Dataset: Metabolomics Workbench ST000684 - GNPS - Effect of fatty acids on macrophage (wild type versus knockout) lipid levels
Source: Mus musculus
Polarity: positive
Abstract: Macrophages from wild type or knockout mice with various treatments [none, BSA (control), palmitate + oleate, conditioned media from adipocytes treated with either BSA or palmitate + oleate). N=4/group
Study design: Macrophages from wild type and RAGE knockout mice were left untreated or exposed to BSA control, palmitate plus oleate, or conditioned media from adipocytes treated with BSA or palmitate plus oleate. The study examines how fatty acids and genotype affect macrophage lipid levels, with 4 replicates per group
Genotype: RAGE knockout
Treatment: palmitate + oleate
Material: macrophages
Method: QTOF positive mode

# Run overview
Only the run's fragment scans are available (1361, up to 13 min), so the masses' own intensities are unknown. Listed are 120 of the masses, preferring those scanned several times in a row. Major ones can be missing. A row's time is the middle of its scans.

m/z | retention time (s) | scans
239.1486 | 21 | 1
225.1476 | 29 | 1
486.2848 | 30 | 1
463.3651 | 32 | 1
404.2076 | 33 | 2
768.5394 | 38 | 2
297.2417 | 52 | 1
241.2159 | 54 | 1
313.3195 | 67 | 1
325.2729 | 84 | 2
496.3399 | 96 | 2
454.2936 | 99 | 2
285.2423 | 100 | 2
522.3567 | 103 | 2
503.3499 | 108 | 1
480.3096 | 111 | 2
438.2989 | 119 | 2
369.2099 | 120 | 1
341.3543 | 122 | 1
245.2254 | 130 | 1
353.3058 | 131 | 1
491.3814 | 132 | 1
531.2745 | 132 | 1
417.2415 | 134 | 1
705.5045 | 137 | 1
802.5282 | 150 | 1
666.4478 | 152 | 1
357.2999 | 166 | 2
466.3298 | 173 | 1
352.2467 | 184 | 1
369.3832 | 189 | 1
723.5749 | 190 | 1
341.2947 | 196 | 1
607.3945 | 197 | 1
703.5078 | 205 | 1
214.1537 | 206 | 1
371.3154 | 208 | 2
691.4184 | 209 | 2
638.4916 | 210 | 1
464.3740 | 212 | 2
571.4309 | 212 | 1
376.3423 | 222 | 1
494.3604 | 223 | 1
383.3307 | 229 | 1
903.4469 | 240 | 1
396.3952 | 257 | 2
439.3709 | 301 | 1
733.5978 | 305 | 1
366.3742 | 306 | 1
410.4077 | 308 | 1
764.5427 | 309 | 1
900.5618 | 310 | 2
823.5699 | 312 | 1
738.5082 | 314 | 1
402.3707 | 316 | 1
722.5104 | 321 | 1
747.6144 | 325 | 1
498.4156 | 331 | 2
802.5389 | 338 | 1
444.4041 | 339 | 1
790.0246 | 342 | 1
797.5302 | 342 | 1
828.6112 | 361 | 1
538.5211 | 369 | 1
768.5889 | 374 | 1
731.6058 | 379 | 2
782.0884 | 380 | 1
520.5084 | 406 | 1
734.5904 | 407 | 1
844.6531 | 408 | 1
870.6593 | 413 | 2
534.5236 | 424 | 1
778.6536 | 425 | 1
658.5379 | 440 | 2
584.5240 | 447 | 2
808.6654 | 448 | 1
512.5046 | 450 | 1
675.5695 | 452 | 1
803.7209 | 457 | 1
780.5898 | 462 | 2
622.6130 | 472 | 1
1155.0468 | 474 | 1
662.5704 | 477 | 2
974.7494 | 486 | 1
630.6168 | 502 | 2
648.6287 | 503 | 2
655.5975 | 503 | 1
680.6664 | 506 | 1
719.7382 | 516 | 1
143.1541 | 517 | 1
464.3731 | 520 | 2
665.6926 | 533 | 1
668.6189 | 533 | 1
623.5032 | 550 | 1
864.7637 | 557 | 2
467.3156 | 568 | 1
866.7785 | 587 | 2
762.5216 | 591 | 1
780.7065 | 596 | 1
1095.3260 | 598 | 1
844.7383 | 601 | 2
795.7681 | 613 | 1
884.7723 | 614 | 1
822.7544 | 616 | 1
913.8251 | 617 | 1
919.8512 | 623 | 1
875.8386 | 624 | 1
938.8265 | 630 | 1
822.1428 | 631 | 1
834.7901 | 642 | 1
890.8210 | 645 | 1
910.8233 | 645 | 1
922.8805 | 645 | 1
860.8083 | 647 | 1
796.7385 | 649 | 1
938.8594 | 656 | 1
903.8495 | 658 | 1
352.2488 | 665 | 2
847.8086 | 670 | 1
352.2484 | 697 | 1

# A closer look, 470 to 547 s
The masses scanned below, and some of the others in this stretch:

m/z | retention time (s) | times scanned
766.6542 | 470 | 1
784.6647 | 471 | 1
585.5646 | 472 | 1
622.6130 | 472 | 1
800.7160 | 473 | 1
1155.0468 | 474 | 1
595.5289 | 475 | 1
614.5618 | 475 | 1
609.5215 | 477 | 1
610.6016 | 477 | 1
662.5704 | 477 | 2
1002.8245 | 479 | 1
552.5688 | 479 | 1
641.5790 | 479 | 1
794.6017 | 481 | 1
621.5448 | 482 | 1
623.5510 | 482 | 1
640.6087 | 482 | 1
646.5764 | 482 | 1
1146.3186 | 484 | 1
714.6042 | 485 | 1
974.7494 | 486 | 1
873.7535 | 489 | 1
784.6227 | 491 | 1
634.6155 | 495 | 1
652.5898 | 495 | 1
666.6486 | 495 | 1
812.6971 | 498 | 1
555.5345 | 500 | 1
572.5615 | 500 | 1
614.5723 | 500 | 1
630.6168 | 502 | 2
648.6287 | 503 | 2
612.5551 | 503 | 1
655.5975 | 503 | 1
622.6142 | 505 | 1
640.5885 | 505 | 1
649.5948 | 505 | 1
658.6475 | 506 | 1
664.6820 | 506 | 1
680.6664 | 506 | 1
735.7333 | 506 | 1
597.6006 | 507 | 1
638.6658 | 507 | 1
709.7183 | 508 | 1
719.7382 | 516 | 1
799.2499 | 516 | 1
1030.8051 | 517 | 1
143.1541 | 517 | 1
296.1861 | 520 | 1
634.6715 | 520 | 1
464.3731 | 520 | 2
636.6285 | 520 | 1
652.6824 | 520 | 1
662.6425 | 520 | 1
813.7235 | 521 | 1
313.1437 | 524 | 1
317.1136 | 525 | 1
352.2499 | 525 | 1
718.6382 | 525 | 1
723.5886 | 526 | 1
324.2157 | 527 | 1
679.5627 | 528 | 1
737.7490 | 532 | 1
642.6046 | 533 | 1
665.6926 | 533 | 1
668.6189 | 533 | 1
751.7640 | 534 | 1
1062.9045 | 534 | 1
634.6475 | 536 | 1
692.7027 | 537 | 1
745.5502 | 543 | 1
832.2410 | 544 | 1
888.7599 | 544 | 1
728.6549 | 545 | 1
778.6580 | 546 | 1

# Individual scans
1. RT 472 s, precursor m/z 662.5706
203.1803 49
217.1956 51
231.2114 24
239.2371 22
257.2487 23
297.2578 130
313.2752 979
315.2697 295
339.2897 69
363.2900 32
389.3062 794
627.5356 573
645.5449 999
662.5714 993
[M+NH4]+ of DG 16:0_22:4, C41H72O5 (rule-based lipid annotation).
Fragment ions:
203.1803 C15H23+
217.1956 C16H25+
297.2578 C22H33+
313.2752 C19H37O3+
315.2697 C22H35O+
339.2897 C21H39O3+
389.3062 C25H41O3+
627.5356 C41H71O4+ loss of H2O + NH3
645.5449 C41H73O5+ loss of NH3
662.5714 C41H76NO5+ precursor

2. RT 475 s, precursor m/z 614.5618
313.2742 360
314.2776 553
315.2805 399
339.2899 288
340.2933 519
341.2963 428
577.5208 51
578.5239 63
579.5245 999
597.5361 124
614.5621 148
Best ion formula, uncertain: C37H74NO5+. What was isolated is the M+2 isotope of that ion.

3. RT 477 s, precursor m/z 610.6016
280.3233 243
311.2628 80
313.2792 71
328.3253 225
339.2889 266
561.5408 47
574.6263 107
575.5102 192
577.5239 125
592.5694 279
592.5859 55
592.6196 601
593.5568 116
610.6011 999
Neutral losses: HCl to 574.6263.

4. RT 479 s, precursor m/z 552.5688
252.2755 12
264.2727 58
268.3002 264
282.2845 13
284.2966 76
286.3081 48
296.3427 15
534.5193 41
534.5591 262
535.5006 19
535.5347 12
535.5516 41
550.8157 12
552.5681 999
Best ion formula, uncertain: C36H74NO2+. The call may need more than this one scan.
Fragment ions:
268.3002 C18H38N+
284.2966 C18H38NO+
534.5591 C36H72NO+ loss of H2O
552.5681 C36H74NO2+ precursor
Ranked candidates for C36H73NO2 [M+H]+:
0.14 N-[(2S,3R)-3-hydroxyoctadecan-2-yl]octadecanamide, CCCCCCCCCCCCCCCCCC(=O)NC(C)C(O)CCCCCCCCCCCCCCC
0.04 N-(12-hydroxyoctadecyl)octadecanamide, CCCCCCCCCCCCCCCCCC(=O)NCCCCCCCCCCCC(O)CCCCCC
0.82 something else

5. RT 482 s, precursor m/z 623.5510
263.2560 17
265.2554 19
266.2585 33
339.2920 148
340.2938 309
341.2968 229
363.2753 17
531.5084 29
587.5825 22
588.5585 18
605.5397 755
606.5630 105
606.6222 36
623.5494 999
Best ion formula, uncertain: C39H73O5+. What was isolated is the M+2 isotope of that ion.

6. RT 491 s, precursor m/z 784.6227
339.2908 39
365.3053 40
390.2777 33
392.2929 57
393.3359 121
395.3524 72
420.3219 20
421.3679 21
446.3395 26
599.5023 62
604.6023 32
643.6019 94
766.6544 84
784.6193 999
Ion formula C45H87NO7P+; adduct and structure open. Class: Glycerophospholipids.
Fragment ions:
339.2908 C21H39O3+
365.3053 C23H41O3+
393.3359 C25H45O3+
395.3524 C25H47O3+
420.3219 C22H47NO4P+
421.3679 C27H49O3+
446.3395 C24H49NO4P+
604.6023 C40H78NO2+
643.6019 C43H79O3+
784.6193 C45H87NO7P+ precursor

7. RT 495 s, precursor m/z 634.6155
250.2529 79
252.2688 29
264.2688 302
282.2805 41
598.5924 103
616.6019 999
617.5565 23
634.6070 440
Level 3: Cer 18:1;O2/23:1 | C41H79NO3 | [M+H]+.
Fragment ions:
250.2529 C17H32N+
264.2688 C18H34N+
282.2805 C18H36NO+
598.5924 C41H76NO+ loss of 2 H2O
616.6019 C41H78NO2+ loss of H2O
634.6070 C41H80NO3+ precursor

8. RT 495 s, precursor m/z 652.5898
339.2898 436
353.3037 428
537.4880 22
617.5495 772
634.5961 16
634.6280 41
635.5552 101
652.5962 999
diacylglycerol; DG 18:1_19:1; C40H74O5; [M+NH4]+.
Fragment ions:
339.2898 C21H39O3+
353.3037 C22H41O3+
617.5495 C40H73O4+ loss of H2O + NH3

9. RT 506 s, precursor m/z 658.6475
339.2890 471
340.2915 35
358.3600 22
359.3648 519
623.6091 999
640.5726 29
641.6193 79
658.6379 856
Candidate ion formulas, none certain: C39H84N3O4+, score 0.08. Neutral losses: H2O + NH3 to 623.6091.

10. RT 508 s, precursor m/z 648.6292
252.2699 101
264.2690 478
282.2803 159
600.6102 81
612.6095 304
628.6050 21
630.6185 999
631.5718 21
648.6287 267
Fragments are those of a ceramide. Mass fits Cer 18:1;O2/24:1, C42H81NO3, as [M+H]+.
Fragment ions:
252.2699 C17H34N+
264.2690 C18H34N+
282.2803 C18H36NO+
600.6102 C41H78NO+ loss of CH4O2
612.6095 C42H78NO+ loss of 2 H2O
630.6185 C42H80NO2+ loss of H2O
648.6287 C42H82NO3+ precursor

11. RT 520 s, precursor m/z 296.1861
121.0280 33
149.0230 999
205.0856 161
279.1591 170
[M+NH4]+ of C16H22O4; probably Dibutyl phthalate, CCCCOC(=O)c1ccccc1C(=O)OCCCC or a near isomer. Class: Benzene and substituted derivatives.
Fragment ions:
149.0230 C8H5O3+
279.1591 C16H23O4+ loss of NH3
Ranked candidates for C16H22O4 [M+NH4]+:
0.45 Dibutyl phthalate, CCCCOC(=O)c1ccccc1C(=O)OCCCC
0.03 Diisobutyl phthalate, CC(C)COC(=O)c1ccccc1C(=O)OCC(C)C
0.52 something else

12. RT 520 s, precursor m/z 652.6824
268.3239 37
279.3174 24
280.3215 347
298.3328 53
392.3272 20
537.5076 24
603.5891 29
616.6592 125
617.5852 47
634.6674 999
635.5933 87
Reads as inorganic or metal-containing ion.

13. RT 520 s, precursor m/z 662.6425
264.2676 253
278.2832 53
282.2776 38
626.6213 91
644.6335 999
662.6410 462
Tentatively the lipid Cer 43:2;O2 (C43H83NO3, [M+H]+).
Fragment ions:
264.2676 C18H34N+
278.2832 C19H36N+
626.6213 C43H80NO+ loss of 2 H2O
644.6335 C43H82NO2+ loss of H2O
662.6410 C43H84NO3+ precursor

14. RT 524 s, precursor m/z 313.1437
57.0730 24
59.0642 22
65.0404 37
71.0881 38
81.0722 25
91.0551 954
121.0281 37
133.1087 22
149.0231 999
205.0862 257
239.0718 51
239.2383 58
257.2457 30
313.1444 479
[M+H]+ of C19H20O4; probably Benzyl butyl phthalate, CCCCOC(=O)c1ccccc1C(=O)OCc1ccccc1 or a near isomer. Class: Benzene and substituted derivatives.
Fragment ions:
91.0551 C7H7+
149.0231 C8H5O3+
205.0862 C12H13O3+
239.0718 C15H11O3+ loss of C4H10O
313.1444 C19H21O4+ precursor
Ranked candidates for C19H20O4 [M+H]+:
0.44 Benzyl butyl phthalate, CCCCOC(=O)c1ccccc1C(=O)OCc1ccccc1
0.56 something else

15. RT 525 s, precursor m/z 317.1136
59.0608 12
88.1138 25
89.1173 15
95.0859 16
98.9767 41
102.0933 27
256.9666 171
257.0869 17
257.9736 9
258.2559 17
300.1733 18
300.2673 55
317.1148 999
Small ions: 95.0859 C7H11+, 59.0608 C2H7N2+.

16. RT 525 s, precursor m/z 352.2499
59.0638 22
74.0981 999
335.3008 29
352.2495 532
Ion formula C20H34NO4+; adduct and structure open. A better scan would help confirm this.

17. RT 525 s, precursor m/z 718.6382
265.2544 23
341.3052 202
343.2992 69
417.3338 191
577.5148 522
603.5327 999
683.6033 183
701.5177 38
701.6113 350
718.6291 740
Level 3: DG 18:0_24:4 | C45H80O5 | [M+NH4]+.
Fragment ions:
341.3052 C21H41O3+
343.2992 C24H39O+
417.3338 C27H45O3+
603.5327 C39H71O4+
701.6113 C45H81O5+ loss of NH3
718.6291 C45H84NO5+ precursor

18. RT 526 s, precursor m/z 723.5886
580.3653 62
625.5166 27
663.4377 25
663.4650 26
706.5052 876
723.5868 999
Elutes with scan 17, and together they fit one molecule, C45H80O5, as [M+NH4]+ there and [M+Na]+ here. That would make the ion C45H80NaO5+.

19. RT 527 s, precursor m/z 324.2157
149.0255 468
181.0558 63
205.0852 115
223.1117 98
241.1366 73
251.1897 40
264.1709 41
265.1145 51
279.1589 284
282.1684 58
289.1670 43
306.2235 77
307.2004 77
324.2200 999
Best ion formula, uncertain: C18H30NO4+. A better scan would help confirm this.

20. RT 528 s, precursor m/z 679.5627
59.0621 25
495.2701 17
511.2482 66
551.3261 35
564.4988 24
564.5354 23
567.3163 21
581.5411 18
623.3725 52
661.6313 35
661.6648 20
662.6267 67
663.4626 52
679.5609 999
Best ion formula, uncertain: C45H75O4+. A better scan would help confirm this.

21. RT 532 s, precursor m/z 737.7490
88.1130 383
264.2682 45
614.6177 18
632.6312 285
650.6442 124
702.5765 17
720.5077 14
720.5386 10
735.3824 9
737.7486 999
Candidate ion formulas, none certain: C47H97N2O3+, score 0.40. Small ions: 88.1130 C5H14N+.

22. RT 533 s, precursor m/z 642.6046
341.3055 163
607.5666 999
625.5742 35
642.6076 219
Best ion formula, uncertain: C39H80NO5+.
Fragment ions:
341.3055 C21H41O3+
607.5666 C39H75O4+ loss of H2O + NH3
642.6076 C39H80NO5+ precursor

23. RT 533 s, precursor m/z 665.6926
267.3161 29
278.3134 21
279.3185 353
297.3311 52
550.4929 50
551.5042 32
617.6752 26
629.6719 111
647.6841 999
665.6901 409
Reads as inorganic or metal-containing ion.

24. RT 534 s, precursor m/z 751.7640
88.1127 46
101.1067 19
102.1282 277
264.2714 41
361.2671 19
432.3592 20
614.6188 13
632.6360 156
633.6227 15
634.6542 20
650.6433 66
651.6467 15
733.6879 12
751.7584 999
Candidate ion formulas, none certain: C48H99N2O3+, score 0.20. Small ions: 102.1282 C6H16N+, 101.1067 C5H13N2+, 88.1127 C5H14N+.

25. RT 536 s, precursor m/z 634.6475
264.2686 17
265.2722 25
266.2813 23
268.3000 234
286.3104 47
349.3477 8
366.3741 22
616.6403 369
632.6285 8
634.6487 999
Ion formula C42H84NO2+; adduct and structure open.
Fragment ions:
264.2686 C18H34N+
268.3000 C18H38N+
286.3104 C18H40NO+
366.3741 C24H48NO+
616.6403 C42H82NO+ loss of H2O
634.6487 C42H84NO2+ precursor

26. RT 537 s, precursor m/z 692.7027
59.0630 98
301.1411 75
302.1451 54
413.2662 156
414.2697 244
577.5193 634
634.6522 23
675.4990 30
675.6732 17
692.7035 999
Best ion formula, uncertain: C44H90N3O2+. This ion alone may not settle the call.

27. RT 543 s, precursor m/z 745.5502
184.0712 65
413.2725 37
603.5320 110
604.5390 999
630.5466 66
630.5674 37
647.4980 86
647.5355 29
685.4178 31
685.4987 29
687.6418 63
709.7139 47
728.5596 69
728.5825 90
Best ion formula, uncertain: C40H78N2O8P+.

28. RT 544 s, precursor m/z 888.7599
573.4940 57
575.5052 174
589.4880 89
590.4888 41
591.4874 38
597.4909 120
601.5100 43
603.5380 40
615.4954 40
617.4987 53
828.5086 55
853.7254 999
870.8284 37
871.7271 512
Likely formula C55H98O7 ([M+NH4]+, ion C55H102NO7+). Class: Glycerolipids.
Fragment ions:
575.5052 C37H67O4+
603.5380 C39H71O4+
853.7254 C55H97O6+ loss of H2O + NH3

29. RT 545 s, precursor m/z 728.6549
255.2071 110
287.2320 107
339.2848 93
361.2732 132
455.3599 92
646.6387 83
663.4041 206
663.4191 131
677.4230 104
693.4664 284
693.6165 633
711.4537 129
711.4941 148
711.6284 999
Neutral losses: NH3 to 711.6284, H2O + NH3 to 693.6165.

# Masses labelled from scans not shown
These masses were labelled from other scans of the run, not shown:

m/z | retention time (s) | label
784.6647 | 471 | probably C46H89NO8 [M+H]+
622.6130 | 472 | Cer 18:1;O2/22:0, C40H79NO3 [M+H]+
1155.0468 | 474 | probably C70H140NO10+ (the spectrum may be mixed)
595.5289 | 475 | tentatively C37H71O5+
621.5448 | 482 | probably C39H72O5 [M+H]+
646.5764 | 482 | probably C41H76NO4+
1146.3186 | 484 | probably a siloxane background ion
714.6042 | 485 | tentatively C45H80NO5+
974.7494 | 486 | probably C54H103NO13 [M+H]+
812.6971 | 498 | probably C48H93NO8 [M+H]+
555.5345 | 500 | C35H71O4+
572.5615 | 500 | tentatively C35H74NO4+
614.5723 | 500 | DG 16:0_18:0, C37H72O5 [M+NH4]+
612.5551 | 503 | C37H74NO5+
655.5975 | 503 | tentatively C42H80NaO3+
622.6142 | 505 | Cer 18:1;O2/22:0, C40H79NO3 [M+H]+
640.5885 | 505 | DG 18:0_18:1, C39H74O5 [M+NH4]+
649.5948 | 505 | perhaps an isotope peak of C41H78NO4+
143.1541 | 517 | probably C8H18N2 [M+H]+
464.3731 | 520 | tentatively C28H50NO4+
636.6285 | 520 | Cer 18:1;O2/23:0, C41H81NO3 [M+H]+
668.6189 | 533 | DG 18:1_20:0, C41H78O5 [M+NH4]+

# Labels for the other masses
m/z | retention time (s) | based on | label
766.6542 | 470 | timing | probably [M+H-H2O]+ of the molecule that gives 784.6647 (C46H89NO8)
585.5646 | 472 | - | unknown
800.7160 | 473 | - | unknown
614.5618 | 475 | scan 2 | perhaps an isotope peak of C37H74NO5+
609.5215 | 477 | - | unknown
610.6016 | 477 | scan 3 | unknown
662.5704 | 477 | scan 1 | DG 16:0_22:4, C41H72O5 [M+NH4]+
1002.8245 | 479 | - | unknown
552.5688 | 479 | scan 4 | tentatively C36H74NO2+
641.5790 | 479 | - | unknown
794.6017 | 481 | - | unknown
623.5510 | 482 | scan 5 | perhaps an isotope peak of C39H73O5+
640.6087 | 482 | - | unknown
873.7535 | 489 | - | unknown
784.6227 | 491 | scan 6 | C45H87NO7P+
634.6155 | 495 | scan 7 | Cer 18:1;O2/23:1, C41H79NO3 [M+H]+
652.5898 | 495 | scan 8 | DG 18:1_19:1, C40H74O5 [M+NH4]+
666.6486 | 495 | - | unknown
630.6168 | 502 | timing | probably [M+H-H2O]+ of the molecule that gives 648.6287 (Cer 18:1;O2/24:1)
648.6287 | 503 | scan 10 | Cer 18:1;O2/24:1, C42H81NO3 [M+H]+
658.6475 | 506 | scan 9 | unknown
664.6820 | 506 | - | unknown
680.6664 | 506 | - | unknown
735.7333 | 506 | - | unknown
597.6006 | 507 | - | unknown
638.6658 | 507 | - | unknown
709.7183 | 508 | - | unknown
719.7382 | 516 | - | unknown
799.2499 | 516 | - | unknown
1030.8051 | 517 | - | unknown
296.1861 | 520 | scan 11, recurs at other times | likely Dibutyl phthalate or an isomer, C16H22O4 [M+NH4]+, usually a lab contaminant (perhaps background, or a peak's tail)
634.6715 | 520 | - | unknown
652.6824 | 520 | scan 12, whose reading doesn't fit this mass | unknown
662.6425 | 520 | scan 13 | tentatively Cer 43:2;O2, C43H83NO3 [M+H]+
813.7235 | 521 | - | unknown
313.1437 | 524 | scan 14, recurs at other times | likely Benzyl butyl phthalate or an isomer, C19H20O4 [M+H]+, usually a lab contaminant (perhaps background, or a peak's tail)
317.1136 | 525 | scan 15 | unknown
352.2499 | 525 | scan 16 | probably C20H34NO4+
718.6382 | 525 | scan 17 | DG 18:0_24:4, C45H80O5 [M+NH4]+
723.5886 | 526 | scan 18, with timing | probably [M+Na]+ of the molecule that gives 718.6382 (DG 18:0_24:4)
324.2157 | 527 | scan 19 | tentatively C18H30NO4+
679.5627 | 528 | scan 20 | tentatively C45H75O4+
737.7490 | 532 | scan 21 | unknown
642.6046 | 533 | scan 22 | tentatively C39H80NO5+
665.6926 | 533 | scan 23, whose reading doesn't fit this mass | unknown
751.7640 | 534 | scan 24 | unknown
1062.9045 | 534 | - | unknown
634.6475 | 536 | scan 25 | C42H84NO2+
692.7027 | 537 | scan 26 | tentatively C44H90N3O2+
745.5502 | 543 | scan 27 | tentatively C40H78N2O8P+
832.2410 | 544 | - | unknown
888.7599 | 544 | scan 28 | probably C55H98O7 [M+NH4]+
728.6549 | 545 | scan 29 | unknown
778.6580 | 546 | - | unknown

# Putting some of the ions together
- At 471 s, 2 masses probably come from one molecule, C46H89NO8: 784.6647 [M+H]+ and 766.6542 [M+H-H2O]+.
- At 503 s, 2 masses probably come from one molecule, Cer 18:1;O2/24:1 (C42H81NO3): 648.6287 [M+H]+ and 630.6168 [M+H-H2O]+.
- At 525 s, 2 masses probably come from one molecule, DG 18:0_24:4 (C45H80O5): 718.6382 [M+NH4]+ and 723.5886 [M+Na]+.